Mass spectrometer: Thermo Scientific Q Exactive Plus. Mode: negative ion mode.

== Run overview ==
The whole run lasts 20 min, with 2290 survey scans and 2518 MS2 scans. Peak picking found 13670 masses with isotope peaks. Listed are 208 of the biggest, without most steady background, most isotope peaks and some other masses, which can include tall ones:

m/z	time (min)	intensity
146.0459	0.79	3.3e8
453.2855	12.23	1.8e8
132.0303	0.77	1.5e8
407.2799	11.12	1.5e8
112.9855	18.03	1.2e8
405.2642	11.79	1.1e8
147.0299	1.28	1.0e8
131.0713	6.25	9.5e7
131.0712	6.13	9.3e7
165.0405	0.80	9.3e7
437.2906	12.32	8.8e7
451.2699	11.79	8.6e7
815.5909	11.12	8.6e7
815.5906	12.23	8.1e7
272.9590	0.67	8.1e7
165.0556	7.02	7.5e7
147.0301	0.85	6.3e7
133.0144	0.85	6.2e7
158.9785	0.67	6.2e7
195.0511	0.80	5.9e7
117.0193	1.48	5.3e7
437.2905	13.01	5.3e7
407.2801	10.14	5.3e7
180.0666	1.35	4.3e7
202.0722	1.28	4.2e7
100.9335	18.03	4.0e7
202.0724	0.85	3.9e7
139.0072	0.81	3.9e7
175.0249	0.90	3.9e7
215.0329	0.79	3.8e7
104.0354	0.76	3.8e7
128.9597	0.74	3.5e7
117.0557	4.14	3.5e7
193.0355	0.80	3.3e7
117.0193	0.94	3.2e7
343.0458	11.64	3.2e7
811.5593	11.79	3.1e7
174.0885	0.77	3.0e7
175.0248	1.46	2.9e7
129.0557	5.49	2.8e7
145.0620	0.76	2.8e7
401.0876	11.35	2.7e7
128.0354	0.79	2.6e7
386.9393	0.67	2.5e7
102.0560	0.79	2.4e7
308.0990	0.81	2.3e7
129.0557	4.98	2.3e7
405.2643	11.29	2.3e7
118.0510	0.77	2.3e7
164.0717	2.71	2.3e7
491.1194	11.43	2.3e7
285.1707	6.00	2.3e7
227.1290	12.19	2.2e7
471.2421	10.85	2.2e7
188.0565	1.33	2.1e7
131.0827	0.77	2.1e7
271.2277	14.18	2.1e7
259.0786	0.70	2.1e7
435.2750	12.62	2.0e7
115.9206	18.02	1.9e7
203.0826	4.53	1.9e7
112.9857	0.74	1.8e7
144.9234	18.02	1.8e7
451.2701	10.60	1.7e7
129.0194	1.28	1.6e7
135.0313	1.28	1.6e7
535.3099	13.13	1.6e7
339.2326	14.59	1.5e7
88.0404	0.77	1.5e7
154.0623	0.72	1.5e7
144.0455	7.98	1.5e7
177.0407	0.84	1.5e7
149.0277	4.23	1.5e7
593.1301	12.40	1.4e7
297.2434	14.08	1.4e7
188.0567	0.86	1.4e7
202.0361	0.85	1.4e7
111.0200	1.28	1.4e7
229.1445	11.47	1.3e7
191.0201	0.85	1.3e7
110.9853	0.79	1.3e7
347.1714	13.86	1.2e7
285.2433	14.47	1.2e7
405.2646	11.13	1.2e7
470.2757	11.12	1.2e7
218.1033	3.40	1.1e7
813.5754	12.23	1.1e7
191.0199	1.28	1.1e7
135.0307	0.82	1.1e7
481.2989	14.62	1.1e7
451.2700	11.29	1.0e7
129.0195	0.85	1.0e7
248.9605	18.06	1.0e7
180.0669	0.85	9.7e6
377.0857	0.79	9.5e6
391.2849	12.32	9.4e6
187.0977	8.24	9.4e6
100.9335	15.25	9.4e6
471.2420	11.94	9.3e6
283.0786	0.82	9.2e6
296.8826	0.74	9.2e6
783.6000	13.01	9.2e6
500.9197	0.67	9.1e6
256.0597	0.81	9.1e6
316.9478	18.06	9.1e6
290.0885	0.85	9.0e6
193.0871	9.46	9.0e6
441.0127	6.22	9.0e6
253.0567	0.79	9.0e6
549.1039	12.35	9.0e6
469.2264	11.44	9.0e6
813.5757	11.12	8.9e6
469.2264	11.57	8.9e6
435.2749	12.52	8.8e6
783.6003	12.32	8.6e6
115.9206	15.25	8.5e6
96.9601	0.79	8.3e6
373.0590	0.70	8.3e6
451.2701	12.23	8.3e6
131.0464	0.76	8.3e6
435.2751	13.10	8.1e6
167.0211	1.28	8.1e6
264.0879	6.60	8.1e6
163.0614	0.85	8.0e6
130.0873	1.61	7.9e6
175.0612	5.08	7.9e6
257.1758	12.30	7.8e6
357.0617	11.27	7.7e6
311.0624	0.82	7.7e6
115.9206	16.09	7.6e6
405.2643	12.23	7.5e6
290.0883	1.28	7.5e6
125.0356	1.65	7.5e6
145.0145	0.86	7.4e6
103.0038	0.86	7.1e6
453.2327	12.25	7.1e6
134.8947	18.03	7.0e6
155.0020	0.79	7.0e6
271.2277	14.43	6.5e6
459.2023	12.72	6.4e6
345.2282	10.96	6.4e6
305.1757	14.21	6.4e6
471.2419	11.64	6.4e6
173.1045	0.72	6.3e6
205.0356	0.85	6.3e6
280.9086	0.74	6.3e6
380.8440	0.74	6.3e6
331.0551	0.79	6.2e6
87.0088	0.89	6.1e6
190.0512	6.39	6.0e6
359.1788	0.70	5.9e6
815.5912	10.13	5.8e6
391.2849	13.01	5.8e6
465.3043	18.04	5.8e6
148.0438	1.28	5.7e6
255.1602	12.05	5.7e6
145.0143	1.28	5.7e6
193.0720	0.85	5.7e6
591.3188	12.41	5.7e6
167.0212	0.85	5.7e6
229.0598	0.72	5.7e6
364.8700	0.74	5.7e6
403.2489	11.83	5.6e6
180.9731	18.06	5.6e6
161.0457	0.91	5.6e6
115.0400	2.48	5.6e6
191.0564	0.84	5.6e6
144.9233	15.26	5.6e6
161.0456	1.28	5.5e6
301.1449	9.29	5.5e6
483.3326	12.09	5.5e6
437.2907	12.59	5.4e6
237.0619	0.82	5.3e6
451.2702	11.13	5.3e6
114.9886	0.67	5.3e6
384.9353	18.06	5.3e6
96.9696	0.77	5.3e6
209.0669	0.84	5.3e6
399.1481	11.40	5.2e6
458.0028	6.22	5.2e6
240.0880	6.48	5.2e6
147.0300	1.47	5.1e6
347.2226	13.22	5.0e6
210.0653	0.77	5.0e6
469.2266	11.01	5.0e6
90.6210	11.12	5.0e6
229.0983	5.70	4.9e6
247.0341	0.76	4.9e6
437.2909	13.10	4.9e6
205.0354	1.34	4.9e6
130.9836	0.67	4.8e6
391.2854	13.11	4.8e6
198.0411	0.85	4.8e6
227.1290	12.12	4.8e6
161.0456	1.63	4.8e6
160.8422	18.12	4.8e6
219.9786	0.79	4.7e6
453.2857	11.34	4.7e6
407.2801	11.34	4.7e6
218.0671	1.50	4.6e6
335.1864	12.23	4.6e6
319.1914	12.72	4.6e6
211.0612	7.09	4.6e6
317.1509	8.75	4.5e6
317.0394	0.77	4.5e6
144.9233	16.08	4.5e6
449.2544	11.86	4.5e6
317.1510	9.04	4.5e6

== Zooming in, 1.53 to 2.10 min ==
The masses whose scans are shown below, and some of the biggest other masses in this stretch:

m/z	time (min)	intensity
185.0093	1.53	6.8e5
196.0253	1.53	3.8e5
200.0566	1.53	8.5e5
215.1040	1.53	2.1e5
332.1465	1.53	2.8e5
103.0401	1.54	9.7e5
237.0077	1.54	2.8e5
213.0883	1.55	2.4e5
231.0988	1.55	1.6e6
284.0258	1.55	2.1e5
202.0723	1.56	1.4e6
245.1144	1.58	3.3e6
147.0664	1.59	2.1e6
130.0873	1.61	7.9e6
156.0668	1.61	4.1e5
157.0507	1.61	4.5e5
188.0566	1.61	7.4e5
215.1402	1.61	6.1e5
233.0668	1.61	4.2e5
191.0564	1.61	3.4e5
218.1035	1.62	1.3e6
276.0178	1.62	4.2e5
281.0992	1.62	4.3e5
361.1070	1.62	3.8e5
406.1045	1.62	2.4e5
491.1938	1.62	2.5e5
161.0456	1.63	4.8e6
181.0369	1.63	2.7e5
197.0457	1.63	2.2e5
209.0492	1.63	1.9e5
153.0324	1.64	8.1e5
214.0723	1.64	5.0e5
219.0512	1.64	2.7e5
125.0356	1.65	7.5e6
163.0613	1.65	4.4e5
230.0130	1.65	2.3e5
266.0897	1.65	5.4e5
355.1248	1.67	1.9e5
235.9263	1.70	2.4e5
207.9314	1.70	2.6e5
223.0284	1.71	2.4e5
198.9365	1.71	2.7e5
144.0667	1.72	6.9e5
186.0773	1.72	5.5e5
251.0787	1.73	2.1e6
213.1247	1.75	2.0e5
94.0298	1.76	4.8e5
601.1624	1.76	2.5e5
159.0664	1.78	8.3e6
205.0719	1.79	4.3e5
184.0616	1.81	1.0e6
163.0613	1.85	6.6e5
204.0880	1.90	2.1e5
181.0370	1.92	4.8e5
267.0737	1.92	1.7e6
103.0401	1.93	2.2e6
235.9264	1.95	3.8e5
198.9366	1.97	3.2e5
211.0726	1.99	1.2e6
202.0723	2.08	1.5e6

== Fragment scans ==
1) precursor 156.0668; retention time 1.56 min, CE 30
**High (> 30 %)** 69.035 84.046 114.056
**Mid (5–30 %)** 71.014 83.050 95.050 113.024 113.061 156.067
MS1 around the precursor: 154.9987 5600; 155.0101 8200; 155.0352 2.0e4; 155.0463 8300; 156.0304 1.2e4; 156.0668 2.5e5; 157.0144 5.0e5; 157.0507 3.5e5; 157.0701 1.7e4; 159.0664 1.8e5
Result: The ion is C7H10NO3-. Estimated probability 1.00.
Peak formulas, by exact mass:
m/z 156.067 C7H10NO3- precursor
m/z 114.056 C5H8NO2- (C2H2O lost)
m/z 113.061 C6H9O2- (HNCO lost)
m/z 113.024 C5H5O3- (C2H5N lost)
m/z 95.050 C6H7O- (CH3NO2 lost)
m/z 84.046 C4H6NO- (C3H4O2 lost)
m/z 83.050 C5H7O- (C2H3NO2 lost)
m/z 71.014 C3H3O2- (C4H7NO lost)
m/z 69.035 C4H5O- (C3H5NO2 lost)

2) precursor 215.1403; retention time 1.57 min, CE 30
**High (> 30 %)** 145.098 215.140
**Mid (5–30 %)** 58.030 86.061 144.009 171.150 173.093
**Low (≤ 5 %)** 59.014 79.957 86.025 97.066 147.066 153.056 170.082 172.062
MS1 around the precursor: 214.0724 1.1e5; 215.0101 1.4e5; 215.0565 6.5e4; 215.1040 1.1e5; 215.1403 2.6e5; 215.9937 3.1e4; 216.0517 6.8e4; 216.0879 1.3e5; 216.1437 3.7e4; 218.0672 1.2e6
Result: Tentatively Lys-C4:0, CCCC(=O)NC(CCCCN)C(=O)O or a related isomer (C10H20N2O3, [M-H]-). Estimated probability 0.64. Likely class: Carboxylic acids and derivatives. The spectrum may be mixed.
Peak formulas, by exact mass:
m/z 215.140 C10H19N2O3- precursor
m/z 173.093 C7H13N2O3- (C3H6 lost)
m/z 171.150 C9H19N2O- (CO2 lost)
m/z 145.098 C6H13N2O2- (C4H6O lost)
m/z 86.061 C4H8NO- (C6H11NO2 lost)
m/z 58.030 C2H4NO- (C8H15NO2 lost)
Candidates for C10H20N2O3 [M-H]-, with the chance of each:
0.44 Lys-C4:0, CCCC(=O)NC(CCCCN)C(=O)O
0.11 C4:0 N-Acyl Lysine, CCCC(=O)NCCCCC(N)C(=O)O
0.45 other

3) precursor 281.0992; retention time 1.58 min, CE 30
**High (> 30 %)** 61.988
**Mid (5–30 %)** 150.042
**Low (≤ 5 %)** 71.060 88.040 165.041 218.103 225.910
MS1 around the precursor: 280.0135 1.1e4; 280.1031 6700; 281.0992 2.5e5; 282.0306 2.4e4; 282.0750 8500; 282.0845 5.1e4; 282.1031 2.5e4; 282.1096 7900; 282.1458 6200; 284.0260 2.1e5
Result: Best ion formula, uncertain: C9H17N2O8-. Estimated probability 0.53.

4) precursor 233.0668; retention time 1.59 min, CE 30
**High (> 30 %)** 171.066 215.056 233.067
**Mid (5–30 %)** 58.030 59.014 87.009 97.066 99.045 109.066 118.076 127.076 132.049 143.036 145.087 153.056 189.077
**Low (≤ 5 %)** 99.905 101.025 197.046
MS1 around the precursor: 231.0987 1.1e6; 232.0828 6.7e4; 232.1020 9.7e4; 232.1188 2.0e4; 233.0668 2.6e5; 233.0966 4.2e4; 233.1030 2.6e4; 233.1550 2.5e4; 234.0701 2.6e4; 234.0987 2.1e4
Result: The ion is C9H13O7-. Estimated probability 1.00.
Peak formulas, by exact mass:
m/z 233.067 C9H13O7- precursor
m/z 215.056 C9H11O6- (H2O lost)
m/z 197.046 C9H9O5- (2 H2O lost)
m/z 189.077 C8H13O5- (CO2 lost)
m/z 171.066 C8H11O4- (CH2O3 lost)
m/z 153.056 C8H9O3- (CH4O4 lost)
m/z 145.087 C7H13O3- (C2O4 lost)
m/z 143.036 C6H7O4- (C3H6O3 lost)
m/z 127.076 C7H11O2- (C2H2O5 lost)
m/z 109.066 C7H9O- (C2H4O6 lost)
m/z 101.025 C4H5O3- (C5H8O4 lost)
m/z 99.045 C5H7O2- (C4H6O5 lost)
m/z 97.066 C6H9O- (C3H4O6 lost)
m/z 87.009 C3H3O3- (C6H10O4 lost)
m/z 59.014 C2H3O2- (C7H10O5 lost)

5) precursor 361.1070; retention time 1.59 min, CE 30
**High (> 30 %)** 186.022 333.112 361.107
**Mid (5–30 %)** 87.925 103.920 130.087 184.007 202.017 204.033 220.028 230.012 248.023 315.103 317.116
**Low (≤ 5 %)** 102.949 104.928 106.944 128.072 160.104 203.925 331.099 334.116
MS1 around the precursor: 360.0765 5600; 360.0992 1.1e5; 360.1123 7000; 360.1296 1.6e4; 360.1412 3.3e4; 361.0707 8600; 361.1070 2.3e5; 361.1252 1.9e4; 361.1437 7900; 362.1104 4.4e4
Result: Neutral losses: CO to 333.112, CO2 to 317.116.

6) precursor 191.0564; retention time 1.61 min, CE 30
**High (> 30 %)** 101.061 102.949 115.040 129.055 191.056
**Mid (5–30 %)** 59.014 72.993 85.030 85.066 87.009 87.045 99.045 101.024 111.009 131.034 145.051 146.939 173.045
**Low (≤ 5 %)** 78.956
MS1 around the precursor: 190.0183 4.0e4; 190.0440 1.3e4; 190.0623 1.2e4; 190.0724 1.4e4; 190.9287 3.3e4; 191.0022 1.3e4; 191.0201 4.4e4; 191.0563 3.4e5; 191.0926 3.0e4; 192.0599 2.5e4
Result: The ion is C7H11O6-. Estimated probability 1.00.
Peak formulas, by exact mass:
m/z 191.056 C7H11O6- precursor
m/z 173.045 C7H9O5- (H2O lost)
m/z 145.051 C6H9O4- (CH2O2 lost)
m/z 131.034 C5H7O4- (C2H4O2 lost)
m/z 129.055 C6H9O3- (CH2O3 lost)
m/z 115.040 C5H7O3- (C2H4O3 lost)
m/z 111.009 C5H3O3-
m/z 101.061 C5H9O2- (C2H2O4 lost)
m/z 101.024 C4H5O3- (C3H6O3 lost)
m/z 99.045 C5H7O2- (C2H4O4 lost)
m/z 87.045 C4H7O2- (C3H4O4 lost)
m/z 87.009 C3H3O3- (C4H8O3 lost)
m/z 85.066 C5H9O- (C2H2O5 lost)
m/z 85.030 C4H5O2- (C3H6O4 lost)
m/z 72.993 C2HO3- (C5H10O3 lost)
m/z 59.014 C2H3O2- (C5H8O4 lost)

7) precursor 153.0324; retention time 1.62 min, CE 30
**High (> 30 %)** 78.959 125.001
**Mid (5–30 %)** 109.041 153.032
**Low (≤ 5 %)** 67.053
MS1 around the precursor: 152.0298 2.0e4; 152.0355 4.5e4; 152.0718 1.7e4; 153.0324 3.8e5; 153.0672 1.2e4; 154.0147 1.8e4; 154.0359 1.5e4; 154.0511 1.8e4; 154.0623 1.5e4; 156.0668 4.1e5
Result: Likely formula C4H11O4P ([M-H]-, ion C4H10O4P-). Estimated probability 0.91.
Peak formulas, by exact mass:
m/z 153.032 C4H10O4P- precursor
m/z 125.001 C2H6O4P- (C2H4 lost)
m/z 78.959 O3P- (C4H10O lost)
Candidates for C4H11O4P [M-H]-, with the chance of each:
0.19 Diethyl hydrogen phosphate, CCOP(=O)(O)OCC
0.81 other

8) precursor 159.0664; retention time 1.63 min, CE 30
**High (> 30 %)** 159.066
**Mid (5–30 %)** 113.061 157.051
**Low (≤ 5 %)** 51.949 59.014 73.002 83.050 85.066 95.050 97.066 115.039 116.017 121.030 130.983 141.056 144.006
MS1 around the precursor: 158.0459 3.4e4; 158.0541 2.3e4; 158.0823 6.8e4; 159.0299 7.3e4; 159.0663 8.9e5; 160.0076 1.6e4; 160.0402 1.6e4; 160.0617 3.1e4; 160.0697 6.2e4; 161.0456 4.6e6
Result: The ion is C7H11O4-. Estimated probability 1.00.
Peak formulas, by exact mass:
m/z 159.066 C7H11O4- precursor
m/z 141.056 C7H9O3- (H2O lost)
m/z 115.039 C5H7O3- (C2H4O lost)
m/z 113.061 C6H9O2- (CH2O2 lost)
m/z 97.066 C6H9O- (CH2O3 lost)
m/z 95.050 C6H7O- (CH2O2 + H2O lost)
m/z 85.066 C5H9O- (C2H2O3 lost)
m/z 83.050 C5H7O- (C2H4O3 lost)
m/z 59.014 C2H3O2- (C5H8O2 lost)

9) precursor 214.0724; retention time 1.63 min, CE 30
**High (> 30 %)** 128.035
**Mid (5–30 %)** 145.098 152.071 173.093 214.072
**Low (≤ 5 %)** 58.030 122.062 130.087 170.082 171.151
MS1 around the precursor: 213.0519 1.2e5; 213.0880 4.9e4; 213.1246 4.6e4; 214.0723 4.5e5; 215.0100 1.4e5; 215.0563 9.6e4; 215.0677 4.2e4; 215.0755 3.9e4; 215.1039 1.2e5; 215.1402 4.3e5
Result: Likely formula C9H13NO5 ([M-H]-, ion C9H12NO5-). Estimated probability 0.97. Likely class: Carboxylic acids and derivatives.
Peak formulas, by exact mass:
m/z 214.072 C9H12NO5- precursor
m/z 152.071 C8H10NO2- (CH2O3 lost)
m/z 128.035 C5H6NO3- (C4H6O2 lost)

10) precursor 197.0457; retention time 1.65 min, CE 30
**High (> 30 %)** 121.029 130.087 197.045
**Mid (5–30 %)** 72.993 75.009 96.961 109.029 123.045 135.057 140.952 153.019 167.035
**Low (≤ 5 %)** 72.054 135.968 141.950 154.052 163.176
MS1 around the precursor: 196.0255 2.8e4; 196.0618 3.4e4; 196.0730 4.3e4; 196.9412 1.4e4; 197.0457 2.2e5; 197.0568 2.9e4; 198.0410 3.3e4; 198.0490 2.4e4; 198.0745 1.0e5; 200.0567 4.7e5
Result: Likely formula C9H10O5 ([M-H]-, ion C9H9O5-). Estimated probability 0.86.
Peak formulas, by exact mass:
m/z 197.045 C9H9O5- precursor
m/z 167.035 C8H7O4- (CH2O lost)
m/z 153.019 C7H5O4- (C2H4O lost)
m/z 123.045 C7H7O2- (C2H2O3 lost)
m/z 121.029 C7H5O2- (C2H4O3 lost)
m/z 109.029 C6H5O2- (C3H4O3 lost)
m/z 75.009 C2H3O3- (C7H6O2 lost)
m/z 72.993 C2HO3- (C7H8O2 lost)
Candidates, with the chance of each:
0.13 4-hydroxyphenylacetic acid, O=C(O)Cc1ccc(O)cc1 as [M+HCOO]-
0.06 COC12OC1(O)C=C(CO)C=C2C=O as [M-H]-
0.81 other

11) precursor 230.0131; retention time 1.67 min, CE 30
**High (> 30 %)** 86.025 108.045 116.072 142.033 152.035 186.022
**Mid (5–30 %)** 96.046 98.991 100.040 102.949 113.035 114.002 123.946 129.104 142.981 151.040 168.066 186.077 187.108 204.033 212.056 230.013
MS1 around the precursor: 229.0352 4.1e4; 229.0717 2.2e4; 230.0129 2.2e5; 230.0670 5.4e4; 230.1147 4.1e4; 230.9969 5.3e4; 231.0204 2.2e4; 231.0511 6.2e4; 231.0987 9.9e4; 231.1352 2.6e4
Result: Likely formula C8H9NO5S ([M-H]-, ion C8H8NO5S-). Estimated probability 0.96. Likely class: Carboxylic acids and derivatives.
Peak formulas, by exact mass:
m/z 230.013 C8H8NO5S- precursor
m/z 186.022 C7H8NO3S- (CO2 lost)
m/z 152.035 C7H6NO3- (CH2O2S lost)
m/z 151.040 C8H7O3- (HNO2S lost)
m/z 142.981 C5H3O3S- (C3H5NO2 lost)
m/z 142.033 C6H8NOS- (C2O4 lost)
m/z 114.002 C4H4NOS- (C4H4O4 lost)
m/z 108.045 C6H6NO- (C2H2O4S lost)
m/z 100.040 C4H6NO2- (C4H2O3S lost)
m/z 98.991 C4H3OS- (C4H5NO4 lost)
m/z 96.046 C5H6NO- (C3H2O4S lost)
m/z 86.025 C3H4NO2- (C5H4O3S lost)
Candidates for C8H9NO5S [M-H]-, with the chance of each:
0.11 O=C(O)C1CSC2(C(=O)O)CCC(=O)N12
0.89 other

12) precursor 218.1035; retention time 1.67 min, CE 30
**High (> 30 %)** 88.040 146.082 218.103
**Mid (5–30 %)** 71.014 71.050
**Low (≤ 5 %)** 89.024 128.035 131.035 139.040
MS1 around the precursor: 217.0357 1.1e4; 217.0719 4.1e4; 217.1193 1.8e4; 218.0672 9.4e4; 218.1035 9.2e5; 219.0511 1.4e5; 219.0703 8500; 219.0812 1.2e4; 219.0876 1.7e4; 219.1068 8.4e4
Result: Putatively pantothenic acid (C9H17NO5, [M-H]-): C(=O)(O)CCNC(=O)C(O)C(C)(C)CO. Class: Organic oxygen compounds > Organooxygen compounds.
Peak formulas, by exact mass:
m/z 218.103 C9H16NO5- precursor
m/z 146.082 C6H12NO3- (C3H4O2 lost)
m/z 88.040 C3H6NO2- (C6H10O3 lost)
m/z 71.050 C4H7O- (C5H9NO4 lost)
m/z 71.014 C3H3O2- (C6H13NO3 lost)

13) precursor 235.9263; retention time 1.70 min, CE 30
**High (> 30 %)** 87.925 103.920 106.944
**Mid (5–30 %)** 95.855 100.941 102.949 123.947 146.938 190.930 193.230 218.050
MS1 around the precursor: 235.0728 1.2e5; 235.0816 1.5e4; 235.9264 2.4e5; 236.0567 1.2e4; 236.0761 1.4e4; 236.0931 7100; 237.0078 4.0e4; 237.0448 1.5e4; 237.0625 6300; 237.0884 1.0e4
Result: Likely inorganic or metal-containing ion. Estimated probability 0.80.

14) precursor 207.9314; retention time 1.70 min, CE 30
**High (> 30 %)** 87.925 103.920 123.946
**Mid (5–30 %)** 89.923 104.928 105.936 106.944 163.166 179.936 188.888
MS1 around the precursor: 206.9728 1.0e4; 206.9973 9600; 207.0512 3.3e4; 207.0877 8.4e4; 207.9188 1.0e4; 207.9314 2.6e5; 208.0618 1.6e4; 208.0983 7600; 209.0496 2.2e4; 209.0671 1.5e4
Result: Likely inorganic or metal-containing ion. Estimated probability 0.80.

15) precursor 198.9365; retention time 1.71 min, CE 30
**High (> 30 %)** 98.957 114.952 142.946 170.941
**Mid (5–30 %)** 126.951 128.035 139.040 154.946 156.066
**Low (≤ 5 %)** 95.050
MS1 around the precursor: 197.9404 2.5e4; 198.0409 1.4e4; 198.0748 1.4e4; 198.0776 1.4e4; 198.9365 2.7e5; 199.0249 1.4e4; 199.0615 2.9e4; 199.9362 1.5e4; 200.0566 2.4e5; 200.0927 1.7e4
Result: Likely inorganic or metal-containing ion. Estimated probability 0.80.

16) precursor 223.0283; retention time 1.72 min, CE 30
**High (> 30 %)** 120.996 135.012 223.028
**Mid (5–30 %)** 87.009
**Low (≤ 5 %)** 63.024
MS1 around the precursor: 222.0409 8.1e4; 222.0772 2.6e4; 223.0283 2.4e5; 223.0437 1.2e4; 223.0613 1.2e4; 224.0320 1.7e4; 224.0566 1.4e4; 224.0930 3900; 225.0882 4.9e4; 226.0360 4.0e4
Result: The ion is C7H11O6S-. Estimated probability 0.97.
Peak formulas, by exact mass:
m/z 223.028 C7H11O6S- precursor
m/z 135.012 C4H7O3S- (C3H4O3 lost)
m/z 120.996 C3H5O3S- (C4H6O3 lost)
m/z 87.009 C3H3O3- (C4H8O3S lost)
m/z 63.024 C5H3-
Candidates for C7H12O6S [M-H]-, with the chance of each:
0.08 (2,2-dihydroxyoxathiolan-3-yl) prop-1-enyl carbonate, CC=COC(=O)OC1CCOS1(O)O
0.04 COC(=O)C(O)SC(C)(O)C(=O)OC
0.03 (2,2-dihydroxyoxathian-4-yl) ethenyl carbonate, C=COC(=O)OC1CCOS(O)(O)C1
0.85 other

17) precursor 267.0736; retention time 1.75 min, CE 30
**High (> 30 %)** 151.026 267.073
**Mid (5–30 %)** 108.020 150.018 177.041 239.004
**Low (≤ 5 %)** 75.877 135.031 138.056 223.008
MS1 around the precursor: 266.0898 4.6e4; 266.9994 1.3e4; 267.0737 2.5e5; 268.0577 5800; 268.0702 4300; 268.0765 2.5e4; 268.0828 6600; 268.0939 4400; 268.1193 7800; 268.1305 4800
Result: The ion is C10H11N4O5-. Estimated probability 1.00. Likely class: Purine nucleosides.
Peak formulas, by exact mass:
m/z 267.073 C10H11N4O5- precursor
m/z 177.041 C7H5N4O2- (C3H6O3 lost)
m/z 151.026 C5H3N4O2- (C5H8O3 lost)
m/z 135.031 C5H3N4O- (C5H8O4 lost)
m/z 108.020 C4H2N3O- (C6H9NO4 lost)

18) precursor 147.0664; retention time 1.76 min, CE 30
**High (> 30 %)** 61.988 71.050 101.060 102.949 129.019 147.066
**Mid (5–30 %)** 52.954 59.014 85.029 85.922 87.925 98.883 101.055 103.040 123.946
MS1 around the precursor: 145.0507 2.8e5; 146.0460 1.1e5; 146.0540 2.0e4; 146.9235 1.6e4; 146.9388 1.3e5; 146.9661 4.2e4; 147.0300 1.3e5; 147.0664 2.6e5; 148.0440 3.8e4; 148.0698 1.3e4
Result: The ion is C6H11O4-. Much of the strong signal is not assigned to this ion. The spectrum may be mixed.

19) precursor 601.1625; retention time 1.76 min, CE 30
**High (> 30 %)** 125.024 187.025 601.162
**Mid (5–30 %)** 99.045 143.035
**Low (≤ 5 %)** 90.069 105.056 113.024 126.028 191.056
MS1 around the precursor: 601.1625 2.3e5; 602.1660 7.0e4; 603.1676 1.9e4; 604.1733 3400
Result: Tentatively Ribocitrin, O=C(O)CCC(CC(=O)O)(OC1OC(CO)C(OC2OC(CO)C(O)C2OC2OC(CO)C(O)C2O)C1O)C(=O)O or a related isomer (C22H34O19, [M-H]-). Estimated probability 0.51.
Peak formulas, by exact mass:
m/z 601.162 C22H33O19- precursor
m/z 191.056 C7H11O6-
m/z 187.025 C7H7O6-
m/z 143.035 C6H7O4-
m/z 125.024 C6H5O3-
m/z 113.024 C5H5O3-
m/z 99.045 C5H7O2-

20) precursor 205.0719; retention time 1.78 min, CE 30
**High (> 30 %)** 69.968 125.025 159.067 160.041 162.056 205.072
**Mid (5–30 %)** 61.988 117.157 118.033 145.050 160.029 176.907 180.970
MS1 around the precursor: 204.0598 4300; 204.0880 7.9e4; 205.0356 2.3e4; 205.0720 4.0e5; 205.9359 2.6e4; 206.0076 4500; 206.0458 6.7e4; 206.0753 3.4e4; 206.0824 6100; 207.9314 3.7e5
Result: Best ion formula, uncertain: C8H13O6-. Much of the strong signal is not assigned to this ion.

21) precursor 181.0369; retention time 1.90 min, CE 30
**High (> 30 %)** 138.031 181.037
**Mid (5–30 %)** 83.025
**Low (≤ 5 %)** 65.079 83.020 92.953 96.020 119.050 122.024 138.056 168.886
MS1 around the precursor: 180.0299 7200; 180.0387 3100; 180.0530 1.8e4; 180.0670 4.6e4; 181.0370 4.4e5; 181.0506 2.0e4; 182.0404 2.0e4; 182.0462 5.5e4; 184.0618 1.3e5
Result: Tentatively 1-methyluric acid, Cn1c(=O)[nH]c2[nH]c(=O)[nH]c2c1=O or a related isomer (C6H6N4O3, [M-H]-). Estimated probability 0.52. Likely class: Imidazopyrimidines.
Peak formulas, by exact mass:
m/z 181.037 C6H5N4O3- precursor
m/z 138.031 C5H4N3O2- (HNCO lost)
m/z 96.020 C3H2N3O- (C3H3NO2 lost)
m/z 83.025 C3H3N2O- (C3H2N2O2 lost)
Candidates for C6H6N4O3 [M-H]-, with the chance of each:
0.37 1-methyluric acid, Cn1c(=O)[nH]c2[nH]c(=O)[nH]c2c1=O
0.08 9-Methyluric acid, Cn1c(=O)[nH]c2c(=O)[nH]c(=O)[nH]c21
0.55 other

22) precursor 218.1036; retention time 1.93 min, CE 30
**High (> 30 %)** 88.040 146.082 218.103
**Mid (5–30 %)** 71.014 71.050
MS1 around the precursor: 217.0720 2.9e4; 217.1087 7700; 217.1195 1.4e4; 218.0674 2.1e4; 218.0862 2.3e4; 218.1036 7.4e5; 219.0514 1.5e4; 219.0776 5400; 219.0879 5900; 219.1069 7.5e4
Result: Level 2: pantothenic acid | C9H17NO5 | [M-H]- | CC(C)(CO)C(O)C(=O)NCCC(=O)O. Compound class: Organic oxygen compounds / Organooxygen compounds.
Peak formulas, by exact mass:
m/z 218.103 C9H16NO5- precursor
m/z 146.082 C6H12NO3- (C3H4O2 lost)
m/z 88.040 C3H6NO2- (C6H10O3 lost)
m/z 71.050 C4H7O- (C5H9NO4 lost)
m/z 71.014 C3H3O2- (C6H13NO3 lost)

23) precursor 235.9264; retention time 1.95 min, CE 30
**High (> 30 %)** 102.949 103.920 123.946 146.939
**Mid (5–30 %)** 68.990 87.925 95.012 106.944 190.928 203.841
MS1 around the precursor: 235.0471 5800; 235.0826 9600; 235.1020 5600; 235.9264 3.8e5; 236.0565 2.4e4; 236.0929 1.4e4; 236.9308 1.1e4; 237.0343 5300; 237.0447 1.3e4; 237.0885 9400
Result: Likely inorganic or metal-containing ion. Estimated probability 0.80.

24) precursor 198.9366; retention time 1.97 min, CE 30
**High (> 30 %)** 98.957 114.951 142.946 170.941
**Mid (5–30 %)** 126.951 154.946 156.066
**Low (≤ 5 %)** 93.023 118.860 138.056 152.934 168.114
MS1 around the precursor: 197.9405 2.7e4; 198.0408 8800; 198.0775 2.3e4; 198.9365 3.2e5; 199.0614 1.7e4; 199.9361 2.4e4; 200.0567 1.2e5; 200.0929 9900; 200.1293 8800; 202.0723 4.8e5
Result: Likely inorganic or metal-containing ion. Estimated probability 0.80.

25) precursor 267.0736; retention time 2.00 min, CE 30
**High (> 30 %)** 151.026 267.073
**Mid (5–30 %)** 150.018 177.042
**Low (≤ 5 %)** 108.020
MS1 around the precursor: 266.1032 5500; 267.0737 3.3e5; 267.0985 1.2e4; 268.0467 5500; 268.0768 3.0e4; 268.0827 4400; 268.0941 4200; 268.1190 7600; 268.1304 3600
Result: Likely formula C10H12N4O5 ([M-H]-, ion C10H11N4O5-). Estimated probability 1.00. Likely class: Purine nucleosides.
Peak formulas, by exact mass:
m/z 267.073 C10H11N4O5- precursor
m/z 177.042 C7H5N4O2- (C3H6O3 lost)
m/z 151.026 C5H3N4O2- (C5H8O3 lost)
Candidates for C10H12N4O5 [M-H]-, with the chance of each:
0.14 O=c1[nH]c(=O)c2ncn(C3CC(O)C(CO)O3)c2[nH]1
0.11 xanthosine, O=c1nc(O)c2c(ncn2C2CC(O)C(CO)O2)[nH]1
0.04 O=c1[nH]c2ncn(C3CC(O)C(CO)O3)c(=O)c2[nH]1
0.71 other

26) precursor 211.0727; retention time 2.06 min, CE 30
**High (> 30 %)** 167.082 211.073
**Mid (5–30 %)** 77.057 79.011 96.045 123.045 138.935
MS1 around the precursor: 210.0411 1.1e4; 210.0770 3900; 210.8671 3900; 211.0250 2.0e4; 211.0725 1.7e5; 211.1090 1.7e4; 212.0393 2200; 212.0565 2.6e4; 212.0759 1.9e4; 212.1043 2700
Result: Likely formula C9H12N2O4 ([M-H]-, ion C9H11N2O4-). Estimated probability 0.88.
Peak formulas, by exact mass:
m/z 211.073 C9H11N2O4- precursor
m/z 167.082 C8H11N2O2- (CO2 lost)
m/z 123.045 C7H7O2- (C2H4N2O2 lost)
m/z 96.045 C5H6NO- (C4H5NO3 lost)

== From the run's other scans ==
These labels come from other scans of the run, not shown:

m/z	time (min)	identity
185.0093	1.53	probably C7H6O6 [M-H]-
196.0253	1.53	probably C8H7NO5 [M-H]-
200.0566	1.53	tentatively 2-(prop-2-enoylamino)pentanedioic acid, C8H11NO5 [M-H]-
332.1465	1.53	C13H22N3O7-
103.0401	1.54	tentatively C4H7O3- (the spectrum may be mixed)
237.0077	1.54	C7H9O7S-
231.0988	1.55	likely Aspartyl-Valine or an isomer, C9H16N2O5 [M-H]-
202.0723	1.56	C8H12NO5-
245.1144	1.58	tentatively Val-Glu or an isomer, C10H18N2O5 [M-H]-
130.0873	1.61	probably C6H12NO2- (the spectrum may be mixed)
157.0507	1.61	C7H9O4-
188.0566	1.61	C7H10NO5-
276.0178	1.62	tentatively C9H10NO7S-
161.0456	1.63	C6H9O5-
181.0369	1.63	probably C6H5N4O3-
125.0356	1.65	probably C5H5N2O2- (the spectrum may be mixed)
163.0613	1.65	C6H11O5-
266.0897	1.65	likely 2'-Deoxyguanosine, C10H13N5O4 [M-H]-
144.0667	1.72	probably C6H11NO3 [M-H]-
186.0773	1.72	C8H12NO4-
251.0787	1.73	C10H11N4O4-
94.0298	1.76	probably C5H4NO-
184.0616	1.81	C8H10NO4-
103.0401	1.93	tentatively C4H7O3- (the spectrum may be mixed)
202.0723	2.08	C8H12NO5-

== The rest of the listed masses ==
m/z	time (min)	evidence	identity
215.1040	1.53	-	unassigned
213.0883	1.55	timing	probably [M-H-H2O]- of the molecule that gives 231.0988 (likely Aspartyl-Valine or an isomer)
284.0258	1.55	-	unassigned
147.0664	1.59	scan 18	probably C6H11O4- (the spectrum may be mixed)
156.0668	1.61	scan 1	C7H10NO3-
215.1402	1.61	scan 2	tentatively Lys-C4:0 or an isomer, C10H20N2O3 [M-H]- (the spectrum may be mixed)
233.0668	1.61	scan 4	C9H13O7-
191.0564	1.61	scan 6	C7H11O6-
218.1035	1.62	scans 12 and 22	putatively pantothenic acid, C9H17NO5 [M-H]-
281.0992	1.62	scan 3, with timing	probably [M+NO3]- of the molecule that gives 218.1035 (putatively pantothenic acid)
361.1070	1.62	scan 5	unassigned
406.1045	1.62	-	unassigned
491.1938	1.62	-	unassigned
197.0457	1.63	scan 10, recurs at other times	probably C9H10O5 [M-H]- (perhaps background, or a peak's tail)
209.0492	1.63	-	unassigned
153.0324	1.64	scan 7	probably C4H11O4P [M-H]-
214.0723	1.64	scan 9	probably C9H13NO5 [M-H]-
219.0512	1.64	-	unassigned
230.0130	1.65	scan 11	probably C8H9NO5S [M-H]-
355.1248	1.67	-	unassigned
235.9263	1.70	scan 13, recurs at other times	probably an inorganic or metal-containing ion (perhaps background, or a peak's tail)
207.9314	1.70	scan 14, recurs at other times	probably an inorganic or metal-containing ion (perhaps background, or a peak's tail)
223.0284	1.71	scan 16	C7H11O6S-
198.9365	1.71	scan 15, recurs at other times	probably an inorganic or metal-containing ion (perhaps background, or a peak's tail)
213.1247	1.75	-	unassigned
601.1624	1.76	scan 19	tentatively Ribocitrin or an isomer, C22H34O19 [M-H]-
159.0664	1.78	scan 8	C7H11O4-
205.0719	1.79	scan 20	tentatively C8H13O6- (the spectrum may be mixed)
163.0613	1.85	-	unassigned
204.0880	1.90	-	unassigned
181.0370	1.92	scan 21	tentatively 1-methyluric acid or an isomer, C6H6N4O3 [M-H]-
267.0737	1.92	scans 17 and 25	probably C10H12N4O5 [M-H]-
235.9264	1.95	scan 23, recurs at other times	probably an inorganic or metal-containing ion (perhaps background, or a peak's tail)
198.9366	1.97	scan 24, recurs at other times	probably an inorganic or metal-containing ion (perhaps background, or a peak's tail)
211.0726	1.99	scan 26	probably C9H12N2O4 [M-H]-

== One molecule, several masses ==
- At 1.55 min, 2 masses probably come from one molecule, likely Aspartyl-Valine or an isomer (C9H16N2O5): 231.0988 [M-H]- and 213.0883 [M-H-H2O]-.
- At 1.62 min, 2 masses probably come from one molecule, putatively pantothenic acid (C9H17NO5): 218.1035 [M-H]- and 281.0992 [M+NO3]-.